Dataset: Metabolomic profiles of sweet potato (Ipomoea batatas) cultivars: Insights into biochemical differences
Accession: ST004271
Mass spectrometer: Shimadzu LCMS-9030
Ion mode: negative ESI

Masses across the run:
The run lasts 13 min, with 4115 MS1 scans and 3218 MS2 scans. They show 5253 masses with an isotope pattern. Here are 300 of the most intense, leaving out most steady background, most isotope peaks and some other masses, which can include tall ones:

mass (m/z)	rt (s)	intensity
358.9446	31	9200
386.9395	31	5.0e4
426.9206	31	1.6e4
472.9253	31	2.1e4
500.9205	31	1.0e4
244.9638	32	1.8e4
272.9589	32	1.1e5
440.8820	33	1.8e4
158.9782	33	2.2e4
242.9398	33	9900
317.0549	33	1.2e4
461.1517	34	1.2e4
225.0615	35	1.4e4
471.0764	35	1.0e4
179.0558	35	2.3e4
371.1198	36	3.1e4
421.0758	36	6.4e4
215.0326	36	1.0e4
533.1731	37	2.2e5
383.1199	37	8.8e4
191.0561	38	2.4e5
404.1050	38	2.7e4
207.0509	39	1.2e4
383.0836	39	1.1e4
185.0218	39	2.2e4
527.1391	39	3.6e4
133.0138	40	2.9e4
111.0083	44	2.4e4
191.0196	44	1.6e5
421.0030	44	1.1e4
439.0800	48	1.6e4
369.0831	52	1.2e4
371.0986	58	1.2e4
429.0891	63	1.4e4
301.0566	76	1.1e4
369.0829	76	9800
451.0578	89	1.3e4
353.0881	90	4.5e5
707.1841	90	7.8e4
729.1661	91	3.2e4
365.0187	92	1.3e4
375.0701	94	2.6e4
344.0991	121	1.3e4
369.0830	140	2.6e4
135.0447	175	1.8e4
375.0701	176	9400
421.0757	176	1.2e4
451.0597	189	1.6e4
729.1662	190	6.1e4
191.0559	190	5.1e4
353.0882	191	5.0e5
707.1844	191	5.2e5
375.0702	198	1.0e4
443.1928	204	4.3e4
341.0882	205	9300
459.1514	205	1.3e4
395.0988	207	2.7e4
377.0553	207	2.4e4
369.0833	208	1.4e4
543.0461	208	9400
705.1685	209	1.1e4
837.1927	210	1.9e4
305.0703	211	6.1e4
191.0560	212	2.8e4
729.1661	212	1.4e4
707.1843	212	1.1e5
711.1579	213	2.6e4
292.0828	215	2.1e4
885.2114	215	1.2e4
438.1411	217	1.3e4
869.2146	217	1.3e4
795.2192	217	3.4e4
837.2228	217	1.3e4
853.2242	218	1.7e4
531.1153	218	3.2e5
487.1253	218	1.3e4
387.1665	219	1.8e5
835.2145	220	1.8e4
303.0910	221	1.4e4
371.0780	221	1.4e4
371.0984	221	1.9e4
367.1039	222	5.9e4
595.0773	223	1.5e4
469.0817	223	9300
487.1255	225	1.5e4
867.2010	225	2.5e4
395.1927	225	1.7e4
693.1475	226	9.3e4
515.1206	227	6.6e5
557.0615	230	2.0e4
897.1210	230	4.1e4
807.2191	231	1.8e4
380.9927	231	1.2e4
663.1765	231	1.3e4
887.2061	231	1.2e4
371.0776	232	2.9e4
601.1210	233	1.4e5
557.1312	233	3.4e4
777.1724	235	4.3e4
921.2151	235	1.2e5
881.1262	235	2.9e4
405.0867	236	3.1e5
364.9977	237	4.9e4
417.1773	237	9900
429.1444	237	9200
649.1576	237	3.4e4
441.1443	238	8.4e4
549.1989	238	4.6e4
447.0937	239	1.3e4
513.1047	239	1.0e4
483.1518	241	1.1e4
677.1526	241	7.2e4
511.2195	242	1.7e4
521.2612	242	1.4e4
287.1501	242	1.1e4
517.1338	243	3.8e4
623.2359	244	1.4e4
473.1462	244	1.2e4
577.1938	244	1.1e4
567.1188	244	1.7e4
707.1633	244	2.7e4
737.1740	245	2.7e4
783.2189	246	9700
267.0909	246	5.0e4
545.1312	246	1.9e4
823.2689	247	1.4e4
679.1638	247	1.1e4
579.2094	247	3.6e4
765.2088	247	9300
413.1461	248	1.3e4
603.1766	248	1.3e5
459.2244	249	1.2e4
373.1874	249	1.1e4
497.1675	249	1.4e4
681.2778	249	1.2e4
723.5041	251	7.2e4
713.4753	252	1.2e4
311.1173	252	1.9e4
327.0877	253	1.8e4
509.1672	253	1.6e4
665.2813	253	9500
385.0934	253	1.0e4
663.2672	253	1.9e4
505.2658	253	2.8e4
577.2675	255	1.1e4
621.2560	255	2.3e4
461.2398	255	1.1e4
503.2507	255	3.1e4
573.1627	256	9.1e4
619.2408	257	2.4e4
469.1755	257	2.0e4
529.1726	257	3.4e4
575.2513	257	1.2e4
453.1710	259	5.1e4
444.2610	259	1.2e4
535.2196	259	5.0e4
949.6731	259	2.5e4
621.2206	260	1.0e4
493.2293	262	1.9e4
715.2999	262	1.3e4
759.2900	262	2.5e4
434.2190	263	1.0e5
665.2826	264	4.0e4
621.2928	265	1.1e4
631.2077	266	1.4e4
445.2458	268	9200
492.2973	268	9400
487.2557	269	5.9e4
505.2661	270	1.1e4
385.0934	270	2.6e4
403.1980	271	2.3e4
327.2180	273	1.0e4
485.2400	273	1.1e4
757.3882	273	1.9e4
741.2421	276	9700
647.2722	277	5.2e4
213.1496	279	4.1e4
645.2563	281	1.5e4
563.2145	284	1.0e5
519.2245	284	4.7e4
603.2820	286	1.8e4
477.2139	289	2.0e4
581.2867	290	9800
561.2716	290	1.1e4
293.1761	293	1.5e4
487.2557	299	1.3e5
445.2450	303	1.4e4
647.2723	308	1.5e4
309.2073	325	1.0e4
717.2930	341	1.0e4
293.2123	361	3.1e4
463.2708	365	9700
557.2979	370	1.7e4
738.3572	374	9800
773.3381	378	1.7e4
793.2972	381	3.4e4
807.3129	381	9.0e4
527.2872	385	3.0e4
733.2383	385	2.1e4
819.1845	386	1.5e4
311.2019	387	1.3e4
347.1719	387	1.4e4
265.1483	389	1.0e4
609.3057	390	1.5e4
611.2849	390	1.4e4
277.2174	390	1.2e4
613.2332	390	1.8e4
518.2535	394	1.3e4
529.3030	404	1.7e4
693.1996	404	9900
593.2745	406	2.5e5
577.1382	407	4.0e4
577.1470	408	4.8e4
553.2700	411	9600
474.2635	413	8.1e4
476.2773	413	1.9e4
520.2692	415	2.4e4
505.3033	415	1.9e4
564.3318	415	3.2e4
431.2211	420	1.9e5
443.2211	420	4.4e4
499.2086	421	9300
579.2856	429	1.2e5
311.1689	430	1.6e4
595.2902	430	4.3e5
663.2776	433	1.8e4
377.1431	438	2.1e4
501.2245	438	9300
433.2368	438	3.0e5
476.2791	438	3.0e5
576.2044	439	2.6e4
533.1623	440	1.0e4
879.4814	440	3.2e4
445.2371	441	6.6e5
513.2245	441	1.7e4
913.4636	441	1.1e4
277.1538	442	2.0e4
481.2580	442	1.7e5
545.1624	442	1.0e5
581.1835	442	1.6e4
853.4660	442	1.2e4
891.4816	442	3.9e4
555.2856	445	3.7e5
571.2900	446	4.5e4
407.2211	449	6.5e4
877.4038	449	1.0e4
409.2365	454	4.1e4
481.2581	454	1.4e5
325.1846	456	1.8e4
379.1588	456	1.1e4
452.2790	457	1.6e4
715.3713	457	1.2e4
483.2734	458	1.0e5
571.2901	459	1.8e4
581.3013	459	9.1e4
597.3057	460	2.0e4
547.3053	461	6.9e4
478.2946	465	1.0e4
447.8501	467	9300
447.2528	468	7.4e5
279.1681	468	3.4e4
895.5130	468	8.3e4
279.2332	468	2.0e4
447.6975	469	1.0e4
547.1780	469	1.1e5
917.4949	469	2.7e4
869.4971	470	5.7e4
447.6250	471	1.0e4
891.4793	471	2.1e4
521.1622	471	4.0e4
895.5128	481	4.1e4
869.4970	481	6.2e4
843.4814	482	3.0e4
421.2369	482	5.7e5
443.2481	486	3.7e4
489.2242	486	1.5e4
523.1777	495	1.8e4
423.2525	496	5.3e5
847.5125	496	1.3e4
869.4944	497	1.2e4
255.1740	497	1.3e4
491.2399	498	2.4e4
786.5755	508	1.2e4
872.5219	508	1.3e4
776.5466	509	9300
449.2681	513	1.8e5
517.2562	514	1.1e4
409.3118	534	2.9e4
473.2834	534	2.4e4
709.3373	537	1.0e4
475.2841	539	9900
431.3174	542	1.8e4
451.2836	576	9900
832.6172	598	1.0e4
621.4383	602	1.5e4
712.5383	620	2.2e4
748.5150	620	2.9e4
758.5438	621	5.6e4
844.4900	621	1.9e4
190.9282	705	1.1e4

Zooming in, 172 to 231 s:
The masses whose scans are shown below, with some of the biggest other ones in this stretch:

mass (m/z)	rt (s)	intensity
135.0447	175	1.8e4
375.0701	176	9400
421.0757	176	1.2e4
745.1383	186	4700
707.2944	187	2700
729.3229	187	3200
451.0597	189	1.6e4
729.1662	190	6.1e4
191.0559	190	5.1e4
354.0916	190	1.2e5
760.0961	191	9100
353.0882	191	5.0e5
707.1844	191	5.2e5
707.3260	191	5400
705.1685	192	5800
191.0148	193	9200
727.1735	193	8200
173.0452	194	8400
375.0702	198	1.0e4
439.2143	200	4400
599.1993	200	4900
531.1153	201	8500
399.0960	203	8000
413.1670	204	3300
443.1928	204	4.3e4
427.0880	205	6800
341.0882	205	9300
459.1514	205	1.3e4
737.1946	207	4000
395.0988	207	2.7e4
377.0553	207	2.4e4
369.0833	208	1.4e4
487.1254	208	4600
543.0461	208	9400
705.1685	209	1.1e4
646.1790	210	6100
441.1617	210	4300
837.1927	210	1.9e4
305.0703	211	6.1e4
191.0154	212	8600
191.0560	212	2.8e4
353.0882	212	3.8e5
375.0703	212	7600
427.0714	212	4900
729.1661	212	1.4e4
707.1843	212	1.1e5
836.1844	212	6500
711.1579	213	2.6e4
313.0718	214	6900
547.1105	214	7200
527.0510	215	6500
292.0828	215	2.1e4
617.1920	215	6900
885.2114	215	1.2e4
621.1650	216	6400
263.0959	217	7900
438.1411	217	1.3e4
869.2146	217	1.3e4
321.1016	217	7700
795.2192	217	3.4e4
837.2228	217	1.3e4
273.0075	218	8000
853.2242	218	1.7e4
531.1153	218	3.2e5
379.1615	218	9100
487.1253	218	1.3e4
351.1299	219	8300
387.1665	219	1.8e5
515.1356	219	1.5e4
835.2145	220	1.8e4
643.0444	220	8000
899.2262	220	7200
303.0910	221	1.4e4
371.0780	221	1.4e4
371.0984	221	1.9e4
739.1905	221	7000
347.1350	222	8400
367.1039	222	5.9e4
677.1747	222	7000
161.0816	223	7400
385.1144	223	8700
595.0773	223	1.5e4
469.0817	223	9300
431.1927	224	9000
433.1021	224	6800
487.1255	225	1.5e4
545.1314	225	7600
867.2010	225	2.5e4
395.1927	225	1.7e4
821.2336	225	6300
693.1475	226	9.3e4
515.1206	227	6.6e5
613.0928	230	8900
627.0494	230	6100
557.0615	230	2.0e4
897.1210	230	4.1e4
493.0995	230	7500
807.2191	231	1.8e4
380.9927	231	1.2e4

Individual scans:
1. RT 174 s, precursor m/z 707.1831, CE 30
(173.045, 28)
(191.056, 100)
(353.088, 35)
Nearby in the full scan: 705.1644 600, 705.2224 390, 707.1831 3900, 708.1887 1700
Composition C32H35O18-; not identified further.
Fragment ions:
  m/z 353.088 C16H17O9-
  m/z 191.056 C7H11O6-
  m/z 173.045 C7H9O5-

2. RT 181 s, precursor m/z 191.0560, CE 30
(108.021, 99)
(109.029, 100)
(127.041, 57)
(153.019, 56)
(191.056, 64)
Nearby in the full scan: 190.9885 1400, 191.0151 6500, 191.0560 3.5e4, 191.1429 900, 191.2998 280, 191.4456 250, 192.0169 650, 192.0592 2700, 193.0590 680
Comes out with scan 1, which has this ion among its fragments, so it may be a piece formed before the scan. Without that clue: Composition C7H11O6-; not identified further. May be an in-source fragment.
Fragment ions:
  m/z 191.056 C7H11O6- precursor
  m/z 109.029 C6H5O2-
  m/z 108.021 C6H4O2-•

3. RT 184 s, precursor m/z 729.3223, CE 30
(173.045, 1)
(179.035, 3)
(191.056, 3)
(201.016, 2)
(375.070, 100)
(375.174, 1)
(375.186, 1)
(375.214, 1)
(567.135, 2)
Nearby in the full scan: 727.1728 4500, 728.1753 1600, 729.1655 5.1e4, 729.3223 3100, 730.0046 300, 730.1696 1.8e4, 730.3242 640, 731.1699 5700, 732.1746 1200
Ranked ion formulas (unconfirmed): C30H54N2O16P- 0.09. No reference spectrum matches. The spectrum may be mixed.

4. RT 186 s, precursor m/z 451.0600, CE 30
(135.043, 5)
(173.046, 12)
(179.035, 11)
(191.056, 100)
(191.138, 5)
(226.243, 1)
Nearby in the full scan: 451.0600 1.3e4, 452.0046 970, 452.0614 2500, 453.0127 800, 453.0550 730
Ranked ion formulas (unconfirmed): C13H15N4O14- 0.38. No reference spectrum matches.

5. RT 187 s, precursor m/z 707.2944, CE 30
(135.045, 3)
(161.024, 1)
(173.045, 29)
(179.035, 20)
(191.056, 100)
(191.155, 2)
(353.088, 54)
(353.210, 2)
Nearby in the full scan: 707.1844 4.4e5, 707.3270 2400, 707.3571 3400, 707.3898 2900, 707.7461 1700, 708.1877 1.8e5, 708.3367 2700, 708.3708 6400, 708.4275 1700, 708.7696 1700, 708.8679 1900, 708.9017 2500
Ranked ion formulas (unconfirmed): C35H47O15- 0.73. The first would be C35H48O15 as [M-H]-. Under C35H47O15-: fragment formulas: 353.088 C16H17O9-, 191.056 C7H11O6-, 179.035 C9H7O4-, 173.045 C7H9O5-. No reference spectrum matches. The spectrum may be mixed.

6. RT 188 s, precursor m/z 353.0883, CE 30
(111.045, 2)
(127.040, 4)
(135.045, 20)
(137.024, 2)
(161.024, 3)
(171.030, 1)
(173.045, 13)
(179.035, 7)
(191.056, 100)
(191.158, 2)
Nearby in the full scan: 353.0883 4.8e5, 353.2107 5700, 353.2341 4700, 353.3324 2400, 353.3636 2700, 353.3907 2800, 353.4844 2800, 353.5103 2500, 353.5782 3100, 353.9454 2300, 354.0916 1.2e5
This mass peaks at the same time as that of scan 1, whose fragments include this mass, so it may be a piece formed before the scan. Going by this scan only: Putatively Chlorogenic Acid (C16H18O9, [M-H]-): O=C(C=Cc1ccc(O)c(O)c1)OC1CC(O)(C(=O)O)CC(O)C1O No standard was run, so an isomer is possible.
Fragment ions:
  m/z 191.056 C7H11O6- quinate
  m/z 173.045 C7H9O5- (piece *C1CC(O)(C(=O)O)CC(O)C1O)
  m/z 171.030 C7H7O5-
  m/z 161.024 C9H5O3- (piece *C(=O)C=Cc1ccc(O)c(O)c1)
  m/z 135.045 C8H7O2- (piece *C=Cc1ccc(O)c(O)c1)
  m/z 127.040 C6H7O3-
  m/z 111.045 C6H7O2-

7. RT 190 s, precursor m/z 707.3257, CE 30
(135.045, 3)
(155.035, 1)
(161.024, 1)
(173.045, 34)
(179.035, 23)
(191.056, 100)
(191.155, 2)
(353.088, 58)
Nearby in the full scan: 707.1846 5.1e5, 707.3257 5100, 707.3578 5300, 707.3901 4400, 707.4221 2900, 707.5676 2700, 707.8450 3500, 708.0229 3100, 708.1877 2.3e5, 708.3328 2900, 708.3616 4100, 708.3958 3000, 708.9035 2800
Ranked ion formulas (unconfirmed): C31H51N2O16- 0.38; C36H51O14- 0.13. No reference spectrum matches. The spectrum may be mixed.

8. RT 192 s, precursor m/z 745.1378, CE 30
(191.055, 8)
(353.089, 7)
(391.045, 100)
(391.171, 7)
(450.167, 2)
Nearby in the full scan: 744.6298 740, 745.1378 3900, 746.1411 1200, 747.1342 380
Ranked ion formulas (unconfirmed): C30H34O20P- 0.47; C32H29N2O19- 0.16. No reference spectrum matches.

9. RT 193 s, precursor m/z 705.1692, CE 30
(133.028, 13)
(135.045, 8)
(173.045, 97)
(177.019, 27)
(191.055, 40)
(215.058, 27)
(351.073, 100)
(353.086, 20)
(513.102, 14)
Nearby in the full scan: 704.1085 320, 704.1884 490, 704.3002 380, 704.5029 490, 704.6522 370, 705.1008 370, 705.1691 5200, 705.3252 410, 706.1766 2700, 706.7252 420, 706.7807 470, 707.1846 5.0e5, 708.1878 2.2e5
Likely formula C32H34O18 ([M-H]-, ion C32H33O18-).
Fragment ions:
  m/z 513.102 C25H21O12-
  m/z 353.086 C16H17O9-
  m/z 351.073 C16H15O9-
  m/z 191.055 C7H11O6-
  m/z 177.019 C9H5O4-
  m/z 173.045 C7H9O5-
  m/z 135.045 C8H7O2-

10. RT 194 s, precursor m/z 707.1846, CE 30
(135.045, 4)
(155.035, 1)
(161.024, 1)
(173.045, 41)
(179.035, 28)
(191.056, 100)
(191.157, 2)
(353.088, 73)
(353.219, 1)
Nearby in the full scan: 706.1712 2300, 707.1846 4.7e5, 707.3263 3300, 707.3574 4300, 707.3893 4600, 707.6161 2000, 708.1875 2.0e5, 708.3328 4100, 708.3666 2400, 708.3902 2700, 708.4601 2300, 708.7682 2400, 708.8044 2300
Comes out with scan 6, and the two masses fit one molecule, C16H18O9, as [M-H]- there and [2M-H]- here. The ion is then C32H35O18-.
Fragment ions:
  m/z 353.088 C16H17O9-
  m/z 191.056 C7H11O6-
  m/z 179.035 C9H7O4-
  m/z 173.045 C7H9O5-

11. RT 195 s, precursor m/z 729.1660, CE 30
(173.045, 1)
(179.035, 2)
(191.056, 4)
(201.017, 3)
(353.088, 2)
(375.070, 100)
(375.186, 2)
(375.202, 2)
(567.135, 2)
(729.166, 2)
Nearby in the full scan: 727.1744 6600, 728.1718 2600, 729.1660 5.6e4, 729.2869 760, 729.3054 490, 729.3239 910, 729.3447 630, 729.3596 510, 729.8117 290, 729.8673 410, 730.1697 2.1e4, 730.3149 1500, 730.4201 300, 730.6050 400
Comes out with scan 6, and the two masses fit one molecule, C16H18O9, as [M-H]- there and [2M+Na-2H]- here. The ion is then C32H34NaO18-.

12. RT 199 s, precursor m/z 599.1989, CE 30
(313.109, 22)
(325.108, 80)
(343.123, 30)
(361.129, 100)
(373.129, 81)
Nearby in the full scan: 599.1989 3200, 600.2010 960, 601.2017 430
Likely formula C26H34O13 ([M+HCOO]-, ion C27H35O15-).
Fragment ions:
  m/z 373.129 C20H21O7-
  m/z 361.129 C19H21O7-
  m/z 343.123 C12H23O11-
  m/z 325.108 C19H17O5-

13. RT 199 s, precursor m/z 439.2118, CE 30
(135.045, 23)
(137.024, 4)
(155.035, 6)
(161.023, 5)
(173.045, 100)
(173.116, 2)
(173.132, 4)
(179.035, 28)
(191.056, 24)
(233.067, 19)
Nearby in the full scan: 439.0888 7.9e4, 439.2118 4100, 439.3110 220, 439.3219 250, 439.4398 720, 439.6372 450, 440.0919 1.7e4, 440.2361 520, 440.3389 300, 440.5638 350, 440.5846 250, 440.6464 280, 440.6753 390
Ranked ion formulas (unconfirmed): C19H36O9P- 0.71. The first would be C19H37O9P as [M-H]-. Under C19H36O9P-: assigned product ions: 191.056 C7H11O6-, 179.035 C9H7O4-, 173.045 C7H9O5-, 161.023 C9H5O3-, 155.035 C7H7O4-, 135.045 C8H7O2-. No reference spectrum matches. The spectrum may be mixed.

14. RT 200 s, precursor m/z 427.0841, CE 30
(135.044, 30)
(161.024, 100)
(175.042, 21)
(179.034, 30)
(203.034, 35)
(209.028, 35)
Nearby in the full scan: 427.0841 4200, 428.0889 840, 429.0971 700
Ranked ion formulas (unconfirmed): C17H19N2O9S- 0.09. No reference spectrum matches.

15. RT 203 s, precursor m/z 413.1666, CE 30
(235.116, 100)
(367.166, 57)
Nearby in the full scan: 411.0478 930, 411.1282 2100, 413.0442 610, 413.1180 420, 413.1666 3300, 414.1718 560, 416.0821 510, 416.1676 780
Tentative composition C16H29O12-. A better scan would help confirm this.

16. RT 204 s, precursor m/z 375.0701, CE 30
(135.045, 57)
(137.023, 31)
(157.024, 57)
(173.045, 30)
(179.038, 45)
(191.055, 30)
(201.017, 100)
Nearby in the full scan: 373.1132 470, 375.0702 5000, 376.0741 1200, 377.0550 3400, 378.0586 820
Composition C16H16NaO9-; not identified further. This ion alone may not settle the call.
Fragment ions:
  m/z 201.017 C9H6NaO4-
  m/z 191.055 C7H11O6-
  m/z 173.045 C7H9O5-
  m/z 137.023 C7H5O3-
  m/z 135.045 C8H7O2-

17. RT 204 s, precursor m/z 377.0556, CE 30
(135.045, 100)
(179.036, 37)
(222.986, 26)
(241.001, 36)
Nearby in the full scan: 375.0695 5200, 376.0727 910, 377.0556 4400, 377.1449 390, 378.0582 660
Composition C14H17O10S-; not identified further.
Fragment ions:
  m/z 241.001 C6H9O8S-
  m/z 135.045 C8H7O2-

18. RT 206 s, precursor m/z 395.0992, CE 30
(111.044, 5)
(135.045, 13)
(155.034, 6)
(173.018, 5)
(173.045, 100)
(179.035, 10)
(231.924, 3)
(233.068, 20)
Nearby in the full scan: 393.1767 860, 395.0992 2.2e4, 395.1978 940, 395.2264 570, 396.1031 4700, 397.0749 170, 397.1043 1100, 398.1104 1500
[M-H]- of C18H20O10; a weak lead is CC(=O)OC1C(O)CC(O)(C(=O)O)CC1OC(=O)C=Cc1ccc(O)c(O)c1 or something close to it.
Candidates for C18H20O10 [M-H]-, with the chance of each:
  CC(=O)OC1C(O)CC(O)(C(=O)O)CC1OC(=O)C=Cc1ccc(O)c(O)c1, p=0.35
  CC(=O)OC1(C(=O)O)CC(O)C(OC(=O)C=Cc2ccc(O)c(O)c2)C(O)C1, p=0.06
  CC(=O)OC1CC(O)(C(=O)O)CC(O)C1OC(=O)C=Cc1ccc(O)c(O)c1 (in silico), p=0.05
  not listed, p=0.54
Fragment ions:
  m/z 179.035 C9H7O4-
  m/z 173.045 C7H9O5-
  m/z 155.034 C7H7O4-
  m/z 135.045 C8H7O2-

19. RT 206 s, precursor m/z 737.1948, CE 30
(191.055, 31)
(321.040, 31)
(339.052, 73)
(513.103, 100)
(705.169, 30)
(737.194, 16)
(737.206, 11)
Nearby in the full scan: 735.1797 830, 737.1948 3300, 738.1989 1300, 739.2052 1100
Likely formula C33H38O19 ([M-H]-, ion C33H37O19-).
Fragment ions:
  m/z 737.194 C33H37O19- precursor
  m/z 705.169 C32H33O18-
  m/z 513.103 C25H21O12-
  m/z 339.052 C18H11O7-

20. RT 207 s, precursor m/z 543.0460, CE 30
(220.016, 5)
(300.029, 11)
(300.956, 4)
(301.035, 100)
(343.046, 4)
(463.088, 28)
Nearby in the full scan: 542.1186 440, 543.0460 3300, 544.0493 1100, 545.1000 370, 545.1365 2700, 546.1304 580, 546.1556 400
Likely formula C21H20O15S ([M-H]-, ion C21H19O15S-).
Fragment ions:
  m/z 463.088 C21H19O12-
  m/z 343.046 C17H11O8-
  m/z 301.035 C15H9O7-
  m/z 300.029 C12H12O7S-•

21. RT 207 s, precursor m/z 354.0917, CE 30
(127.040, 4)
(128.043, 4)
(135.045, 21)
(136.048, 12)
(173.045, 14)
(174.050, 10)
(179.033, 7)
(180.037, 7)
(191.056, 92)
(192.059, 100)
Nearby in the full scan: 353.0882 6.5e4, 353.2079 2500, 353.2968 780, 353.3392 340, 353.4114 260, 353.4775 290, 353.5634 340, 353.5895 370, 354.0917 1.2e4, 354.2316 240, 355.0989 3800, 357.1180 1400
Composition C16H17O9-; not identified further. The selected precursor is its M+1 isotope peak.

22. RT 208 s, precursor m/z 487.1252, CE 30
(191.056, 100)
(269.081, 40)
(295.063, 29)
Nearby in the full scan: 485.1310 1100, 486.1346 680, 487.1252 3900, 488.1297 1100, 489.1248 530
Tentative composition C24H23O11-.
Fragment ions:
  m/z 269.081 C16H13O4-
  m/z 191.056 C7H11O6-

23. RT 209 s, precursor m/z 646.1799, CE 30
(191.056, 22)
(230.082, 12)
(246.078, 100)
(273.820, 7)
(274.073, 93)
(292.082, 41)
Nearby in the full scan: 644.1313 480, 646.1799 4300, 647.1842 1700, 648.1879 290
Ranked ion formulas (unconfirmed): C30H32NO15- 0.58. The first would be C30H33NO15 as [M-H]-. Under C30H32NO15-: peaks explained: 292.082 C14H14NO6-, 274.073 C14H12NO5-, 246.078 C13H12NO4-, 230.082 C13H12NO3-, 191.056 C7H11O6-. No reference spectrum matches.

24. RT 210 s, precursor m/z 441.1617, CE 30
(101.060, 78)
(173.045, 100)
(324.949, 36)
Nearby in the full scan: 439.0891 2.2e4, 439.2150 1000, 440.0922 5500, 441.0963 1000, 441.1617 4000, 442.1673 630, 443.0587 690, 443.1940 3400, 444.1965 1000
Tentative composition C17H29O13-.
Candidates for C16H28O11 [M+HCOO]-, with the chance of each:
  CCC(C)C(=O)OC1OC(COC2OCC(O)C(O)C2O)C(O)C(O)C1O, p=0.28
  not listed, p=0.72
Fragment ions:
  m/z 173.045 C7H9O5-
  m/z 101.060 C5H9O2-

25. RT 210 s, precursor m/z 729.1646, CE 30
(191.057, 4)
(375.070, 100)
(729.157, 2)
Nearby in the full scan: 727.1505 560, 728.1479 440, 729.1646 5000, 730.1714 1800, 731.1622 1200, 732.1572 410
Composition C32H34NaO18-; not identified further. This ion alone may not settle the call.

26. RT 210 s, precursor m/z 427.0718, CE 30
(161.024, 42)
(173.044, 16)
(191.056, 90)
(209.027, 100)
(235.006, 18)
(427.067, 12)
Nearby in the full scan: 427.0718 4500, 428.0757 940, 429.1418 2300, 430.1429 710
Likely formula C18H20O10S ([M-H]-, ion C18H19O10S-). A better scan would help confirm this.
Fragment ions:
  m/z 427.067 C18H19O10S- precursor
  m/z 235.006 C11H7O4S-
  m/z 209.027 C10H9O3S-
  m/z 191.056 C7H11O6-
  m/z 161.024 C9H5O3-

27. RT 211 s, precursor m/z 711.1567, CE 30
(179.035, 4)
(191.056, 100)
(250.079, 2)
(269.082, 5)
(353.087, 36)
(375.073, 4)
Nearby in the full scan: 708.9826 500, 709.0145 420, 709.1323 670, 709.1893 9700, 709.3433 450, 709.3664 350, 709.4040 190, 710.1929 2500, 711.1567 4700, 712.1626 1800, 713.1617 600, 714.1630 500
Likely formula C34H32O17 ([M-H]-, ion C34H31O17-).
Fragment ions:
  m/z 375.073 C18H15O9-
  m/z 353.087 C16H17O9-
  m/z 269.082 C16H13O4-
  m/z 191.056 C7H11O6-

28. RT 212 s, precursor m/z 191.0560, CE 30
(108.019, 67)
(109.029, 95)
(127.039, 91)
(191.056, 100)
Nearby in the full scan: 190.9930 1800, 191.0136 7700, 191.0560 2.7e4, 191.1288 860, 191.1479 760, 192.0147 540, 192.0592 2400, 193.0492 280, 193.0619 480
Comes out with scan 27, which has this ion among its fragments, so it may be a piece formed before the scan. Without that clue: Composition C7H11O6-; not identified further. May be an in-source fragment.
Fragment ions:
  m/z 191.056 C7H11O6- precursor
  m/z 127.039 C6H7O3-
  m/z 109.029 C6H5O2-

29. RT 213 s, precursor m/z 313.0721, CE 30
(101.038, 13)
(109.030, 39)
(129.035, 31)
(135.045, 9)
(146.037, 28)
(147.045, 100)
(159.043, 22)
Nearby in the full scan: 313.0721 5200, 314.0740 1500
Composition C17H13O6-; not identified further.
Fragment ions:
  m/z 147.045 C9H7O2-
  m/z 146.037 C9H6O2-•
  m/z 135.045 C8H7O2-
  m/z 129.035 C9H5O-
  m/z 109.030 C6H5O2-

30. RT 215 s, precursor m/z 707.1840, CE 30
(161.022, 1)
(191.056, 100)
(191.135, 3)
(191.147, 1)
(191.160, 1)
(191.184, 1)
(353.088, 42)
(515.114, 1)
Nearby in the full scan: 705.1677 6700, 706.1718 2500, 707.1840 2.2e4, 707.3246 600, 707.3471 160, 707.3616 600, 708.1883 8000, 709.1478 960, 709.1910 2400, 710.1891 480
Composition C32H35O18-; not identified further.
Fragment ions:
  m/z 353.088 C16H17O9-
  m/z 191.056 C7H11O6-

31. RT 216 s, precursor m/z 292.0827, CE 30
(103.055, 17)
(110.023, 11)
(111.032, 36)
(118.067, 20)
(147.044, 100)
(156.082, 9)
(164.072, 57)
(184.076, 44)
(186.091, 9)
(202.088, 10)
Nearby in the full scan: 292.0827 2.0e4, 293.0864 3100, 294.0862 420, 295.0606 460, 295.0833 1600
Likely formula C14H15NO6 ([M-H]-, ion C14H14NO6-).
Candidates for C14H15NO6 [M-H]-, with the chance of each:
  O=C(CCC(=O)C(=O)O)NC(Cc1ccccc1)C(=O)O (in silico), p=0.19
  O=C(O)CCC(=O)C(=O)NC(Cc1ccccc1)C(=O)O (in silico), p=0.04
  not listed, p=0.77
Fragment ions:
  m/z 202.088 C12H12NO2-
  m/z 184.076 C12H10NO-
  m/z 164.072 C9H10NO2-
  m/z 156.082 C11H10N-
  m/z 147.044 C9H7O2-
  m/z 118.067 C8H8N-
  m/z 111.032 C5H5NO2-•
  m/z 103.055 C8H7-

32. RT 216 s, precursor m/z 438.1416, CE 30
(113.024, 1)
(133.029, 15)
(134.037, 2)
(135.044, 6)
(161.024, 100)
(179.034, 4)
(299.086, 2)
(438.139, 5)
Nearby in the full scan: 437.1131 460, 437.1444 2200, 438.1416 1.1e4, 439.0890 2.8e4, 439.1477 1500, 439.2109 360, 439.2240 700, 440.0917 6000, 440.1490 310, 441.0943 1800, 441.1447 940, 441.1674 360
C20H24NO10- fits the precursor's mass; [M-H]- of C20H25NO10. Structure not assigned.
Fragment ions:
  m/z 438.139 C20H24NO10- precursor
  m/z 161.024 C9H5O3-
  m/z 135.044 C8H7O2-
  m/z 133.029 C8H5O2-

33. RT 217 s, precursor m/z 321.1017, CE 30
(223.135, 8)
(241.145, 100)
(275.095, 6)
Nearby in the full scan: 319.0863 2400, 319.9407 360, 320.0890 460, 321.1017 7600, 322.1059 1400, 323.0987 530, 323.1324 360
Tentative composition C13H21O7S-.
Fragment ions:
  m/z 275.095 C12H19O5S-
  m/z 241.145 C13H21O4-
  m/z 223.135 C13H19O3-

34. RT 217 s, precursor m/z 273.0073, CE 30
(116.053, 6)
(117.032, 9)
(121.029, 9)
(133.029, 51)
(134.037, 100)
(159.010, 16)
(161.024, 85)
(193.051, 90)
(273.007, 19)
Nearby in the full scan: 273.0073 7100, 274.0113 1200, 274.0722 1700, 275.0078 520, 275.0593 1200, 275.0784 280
[M-H]- of C10H10O7S; a weak lead is methyl 3-(4-hydroxy-3-sulfooxyphenyl)prop-2-enoate, COC(=O)C=Cc1ccc(O)c(OS(=O)(=O)O)c1 or something close to it.
Candidates for C10H10O7S [M-H]-, with the chance of each:
  methyl 3-(4-hydroxy-3-sulfooxyphenyl)prop-2-enoate, COC(=O)C=Cc1ccc(O)c(OS(=O)(=O)O)c1, p=0.08
  methyl 3-(3-hydroxy-4-sulfooxyphenyl)prop-2-enoate, COC(=O)C=Cc1ccc(OS(=O)(=O)O)c(O)c1, p=0.06
  not listed, p=0.86
Fragment ions:
  m/z 273.007 C10H9O7S- precursor
  m/z 193.051 C10H9O4-
  m/z 161.024 C9H5O3-
  m/z 134.037 C8H6O2-•
  m/z 133.029 C8H5O2-
  m/z 121.029 C7H5O2-

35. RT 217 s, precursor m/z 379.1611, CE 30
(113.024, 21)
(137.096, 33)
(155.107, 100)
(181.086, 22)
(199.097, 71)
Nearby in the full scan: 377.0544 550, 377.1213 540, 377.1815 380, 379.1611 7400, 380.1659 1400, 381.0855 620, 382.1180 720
Composition C16H27O10-; not identified further.
Fragment ions:
  m/z 199.097 C10H15O4-
  m/z 155.107 C9H15O2-
  m/z 113.024 C5H5O3-

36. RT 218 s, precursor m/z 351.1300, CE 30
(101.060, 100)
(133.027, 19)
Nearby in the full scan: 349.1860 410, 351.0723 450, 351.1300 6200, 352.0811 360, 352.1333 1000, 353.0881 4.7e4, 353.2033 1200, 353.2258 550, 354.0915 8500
Tentative composition C14H23O10-.
Fragment ions:
  m/z 101.060 C5H9O2-

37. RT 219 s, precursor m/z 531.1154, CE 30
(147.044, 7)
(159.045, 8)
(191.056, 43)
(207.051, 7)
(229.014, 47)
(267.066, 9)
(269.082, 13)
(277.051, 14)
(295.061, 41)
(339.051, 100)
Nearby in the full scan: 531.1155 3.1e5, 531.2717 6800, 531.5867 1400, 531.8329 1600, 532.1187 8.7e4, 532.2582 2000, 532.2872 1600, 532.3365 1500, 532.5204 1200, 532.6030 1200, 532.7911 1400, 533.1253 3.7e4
Composition C25H23O13-; not identified further.
Fragment ions:
  m/z 339.051 C18H11O7-
  m/z 295.061 C17H11O5-
  m/z 277.051 C17H9O4-
  m/z 269.082 C16H13O4-
  m/z 267.066 C16H11O4-
  m/z 207.051 C7H11O7-
  m/z 191.056 C7H11O6-
  m/z 159.045 C10H7O2-
  m/z 147.044 C9H7O2-

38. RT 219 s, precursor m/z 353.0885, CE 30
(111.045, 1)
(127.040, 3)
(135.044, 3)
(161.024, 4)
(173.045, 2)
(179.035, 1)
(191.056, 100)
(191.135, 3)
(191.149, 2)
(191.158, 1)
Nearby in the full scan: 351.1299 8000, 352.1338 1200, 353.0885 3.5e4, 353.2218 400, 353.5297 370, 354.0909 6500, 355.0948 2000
Composition C16H17O9-; not identified further. Likely class: Organooxygen compounds. May be an in-source fragment.
Fragment ions:
  m/z 191.056 C7H11O6-

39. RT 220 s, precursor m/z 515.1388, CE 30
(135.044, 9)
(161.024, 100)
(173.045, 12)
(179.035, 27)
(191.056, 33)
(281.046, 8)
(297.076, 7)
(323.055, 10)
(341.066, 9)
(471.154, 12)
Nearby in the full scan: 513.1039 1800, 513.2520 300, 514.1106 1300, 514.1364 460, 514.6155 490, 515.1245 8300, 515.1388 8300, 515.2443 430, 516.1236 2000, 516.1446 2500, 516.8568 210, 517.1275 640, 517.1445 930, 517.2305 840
Likely formula C22H28O14 ([M-H]-, ion C22H27O14-). A better scan would help confirm this. The spectrum may be mixed.
Fragment ions:
  m/z 281.046 C16H9O5-
  m/z 191.056 C7H11O6-
  m/z 179.035 C9H7O4-
  m/z 173.045 C7H9O5-
  m/z 161.024 C9H5O3-
  m/z 135.044 C8H7O2-

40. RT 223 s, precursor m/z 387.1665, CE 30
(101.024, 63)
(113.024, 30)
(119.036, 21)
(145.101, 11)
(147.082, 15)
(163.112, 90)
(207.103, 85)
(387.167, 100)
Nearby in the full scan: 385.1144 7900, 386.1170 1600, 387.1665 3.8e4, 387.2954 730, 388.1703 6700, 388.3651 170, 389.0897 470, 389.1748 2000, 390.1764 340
Likely formula C18H28O9 ([M-H]-, ion C18H27O9-).
Candidates for C18H28O9 [M-H]-, with the chance of each:
  12:4+3O fatty acyl hexoside, O=C(O)CC1CCC(=O)C1CC=CCCOC1OC(CO)C(O)C(O)C1O, p=0.07
  beta-Glucopyranosyl-11-hydroxyjasmonic acid, CC(C=CCC1C(=O)CCC1CC(=O)O)OC1OC(CO)C(O)C(O)C1O, p=0.05
  CC=CC(CC1C(=O)CCC1CC(=O)O)OC1OC(CO)C(O)C(O)C1O, p=0.04
  not listed, p=0.84
Fragment ions:
  m/z 387.167 C18H27O9- precursor
  m/z 207.103 C12H15O3-
  m/z 163.112 C11H15O-
  m/z 147.082 C10H11O-
  m/z 119.036 C4H7O4-
  m/z 113.024 C5H5O3-
  m/z 101.024 C4H5O3-

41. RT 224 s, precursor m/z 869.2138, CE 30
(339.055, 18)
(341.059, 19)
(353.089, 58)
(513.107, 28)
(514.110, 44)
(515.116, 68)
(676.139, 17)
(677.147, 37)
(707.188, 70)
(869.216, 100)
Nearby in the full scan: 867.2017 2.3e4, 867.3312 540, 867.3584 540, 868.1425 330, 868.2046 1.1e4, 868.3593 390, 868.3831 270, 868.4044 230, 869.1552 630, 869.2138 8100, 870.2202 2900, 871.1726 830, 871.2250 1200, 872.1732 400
Likely formula C41H42O21 ([M-H]-, ion C41H41O21-).
Fragment ions:
  m/z 869.216 C41H41O21- precursor
  m/z 677.147 C34H29O15-
  m/z 676.139 C34H28O15-•
  m/z 515.116 C25H23O12-
  m/z 514.110 C25H22O12-•
  m/z 513.107 C18H25O17-
  m/z 353.089 C16H17O9-
  m/z 339.055 C11H15O12-

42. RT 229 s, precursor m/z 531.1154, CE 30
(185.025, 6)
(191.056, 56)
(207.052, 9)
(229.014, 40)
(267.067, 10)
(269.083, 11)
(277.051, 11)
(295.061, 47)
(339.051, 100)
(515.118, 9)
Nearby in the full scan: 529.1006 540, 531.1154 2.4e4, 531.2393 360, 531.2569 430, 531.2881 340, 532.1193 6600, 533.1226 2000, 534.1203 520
Composition C25H23O13-; not identified further.
Fragment ions:
  m/z 339.051 C18H11O7-
  m/z 295.061 C17H11O5-
  m/z 277.051 C17H9O4-
  m/z 267.067 C16H11O4-
  m/z 207.052 C7H11O7-
  m/z 191.056 C7H11O6-

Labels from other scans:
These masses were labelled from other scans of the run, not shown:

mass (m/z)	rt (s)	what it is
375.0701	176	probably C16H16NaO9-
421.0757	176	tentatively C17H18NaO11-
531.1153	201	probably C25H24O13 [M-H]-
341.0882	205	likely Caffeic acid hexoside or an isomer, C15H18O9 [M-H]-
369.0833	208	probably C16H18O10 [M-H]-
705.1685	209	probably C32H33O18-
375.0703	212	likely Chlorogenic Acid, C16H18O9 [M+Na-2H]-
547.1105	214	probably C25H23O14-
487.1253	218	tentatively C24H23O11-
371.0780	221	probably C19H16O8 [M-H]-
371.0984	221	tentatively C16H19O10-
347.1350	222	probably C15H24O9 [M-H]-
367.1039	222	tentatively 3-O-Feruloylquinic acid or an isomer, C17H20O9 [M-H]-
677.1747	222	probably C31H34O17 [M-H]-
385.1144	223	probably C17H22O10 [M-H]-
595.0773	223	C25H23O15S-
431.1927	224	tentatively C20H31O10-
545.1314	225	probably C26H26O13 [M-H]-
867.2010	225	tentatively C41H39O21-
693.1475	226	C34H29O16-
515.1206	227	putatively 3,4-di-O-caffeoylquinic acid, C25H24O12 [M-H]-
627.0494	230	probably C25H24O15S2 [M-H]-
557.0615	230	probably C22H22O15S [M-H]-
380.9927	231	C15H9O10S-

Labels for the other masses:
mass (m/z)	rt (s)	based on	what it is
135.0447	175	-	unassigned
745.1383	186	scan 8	unassigned
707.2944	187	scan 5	unassigned
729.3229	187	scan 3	unassigned
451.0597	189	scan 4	unassigned
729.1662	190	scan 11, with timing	probably [2M+Na-2H]- of the molecule that gives 353.0882 (putatively Chlorogenic Acid)
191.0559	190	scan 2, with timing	C7H11O6-, probably an in-source fragment of the molecule that gives 353.0882 (putatively Chlorogenic Acid)
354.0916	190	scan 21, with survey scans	probably an isotope peak of 353.0882
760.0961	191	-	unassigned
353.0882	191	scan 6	putatively Chlorogenic Acid, C16H18O9 [M-H]-
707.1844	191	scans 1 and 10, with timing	probably [2M-H]- of the molecule that gives 353.0882 (putatively Chlorogenic Acid)
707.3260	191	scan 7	unassigned
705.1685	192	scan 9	probably C32H34O18 [M-H]-
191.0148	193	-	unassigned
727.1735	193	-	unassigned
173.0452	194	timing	probably an in-source fragment of the molecule that gives 353.0882 (putatively Chlorogenic Acid)
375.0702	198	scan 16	probably C16H16NaO9-
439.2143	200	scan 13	unassigned
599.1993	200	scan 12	probably C26H34O13 [M+HCOO]-
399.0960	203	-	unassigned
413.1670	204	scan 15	tentatively C16H29O12-
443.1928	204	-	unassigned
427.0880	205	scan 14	unassigned
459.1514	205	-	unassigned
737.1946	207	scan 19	probably C33H38O19 [M-H]-
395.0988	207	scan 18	tentatively CC(=O)OC1C(O)CC(O)(C(=O)O)CC1OC(=O)C=Cc1ccc(O)c(O)c1 or an isomer, C18H20O10 [M-H]-
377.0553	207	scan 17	C14H17O10S-
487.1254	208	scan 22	tentatively C24H23O11-
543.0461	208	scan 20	probably C21H20O15S [M-H]-
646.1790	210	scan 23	unassigned
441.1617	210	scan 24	tentatively C17H29O13-
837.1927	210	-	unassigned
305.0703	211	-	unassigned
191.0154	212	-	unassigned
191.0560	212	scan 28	C7H11O6-
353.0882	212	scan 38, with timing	probably [M-H]- of the molecule that gives 375.0703 (likely Chlorogenic Acid)
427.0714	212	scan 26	probably C18H20O10S [M-H]-
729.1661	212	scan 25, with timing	probably [2M+Na-2H]- of the molecule that gives 375.0703 (likely Chlorogenic Acid)
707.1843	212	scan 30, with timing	probably [2M-H]- of the molecule that gives 375.0703 (likely Chlorogenic Acid)
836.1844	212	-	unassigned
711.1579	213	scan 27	probably C34H32O17 [M-H]-
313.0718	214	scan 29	C17H13O6-
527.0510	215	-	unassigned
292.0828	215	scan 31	probably C14H15NO6 [M-H]-
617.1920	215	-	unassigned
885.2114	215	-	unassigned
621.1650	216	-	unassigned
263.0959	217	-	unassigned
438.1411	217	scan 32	probably C20H25NO10 [M-H]-
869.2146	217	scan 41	probably C41H42O21 [M-H]-
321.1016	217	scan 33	tentatively C13H21O7S-
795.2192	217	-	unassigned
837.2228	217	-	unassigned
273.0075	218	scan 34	tentatively methyl 3-(4-hydroxy-3-sulfooxyphenyl)prop-2-enoate or an isomer, C10H10O7S [M-H]-
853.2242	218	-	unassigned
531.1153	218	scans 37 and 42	C25H23O13-
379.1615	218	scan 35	C16H27O10-
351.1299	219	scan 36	tentatively C14H23O10-
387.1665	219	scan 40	probably C18H28O9 [M-H]-
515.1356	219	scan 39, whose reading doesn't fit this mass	unassigned
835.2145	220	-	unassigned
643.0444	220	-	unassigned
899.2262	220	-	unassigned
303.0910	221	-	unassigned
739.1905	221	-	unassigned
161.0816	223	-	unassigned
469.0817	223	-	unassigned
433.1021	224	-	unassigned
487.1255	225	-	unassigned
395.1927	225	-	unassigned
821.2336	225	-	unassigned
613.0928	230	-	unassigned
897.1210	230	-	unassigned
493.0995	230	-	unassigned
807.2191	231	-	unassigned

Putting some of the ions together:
- At 191 s, 5 masses probably come from one molecule, putatively Chlorogenic Acid (C16H18O9): 353.0882 [M-H]-, 707.1844 [2M-H]-, 729.1662 [2M+Na-2H]-, 173.0452 fragment and 191.0559 fragment.
- At 212 s, 4 masses probably come from one molecule, likely Chlorogenic Acid (C16H18O9): 375.0703 [M+Na-2H]-, 353.0882 [M-H]-, 707.1843 [2M-H]- and 729.1661 [2M+Na-2H]-.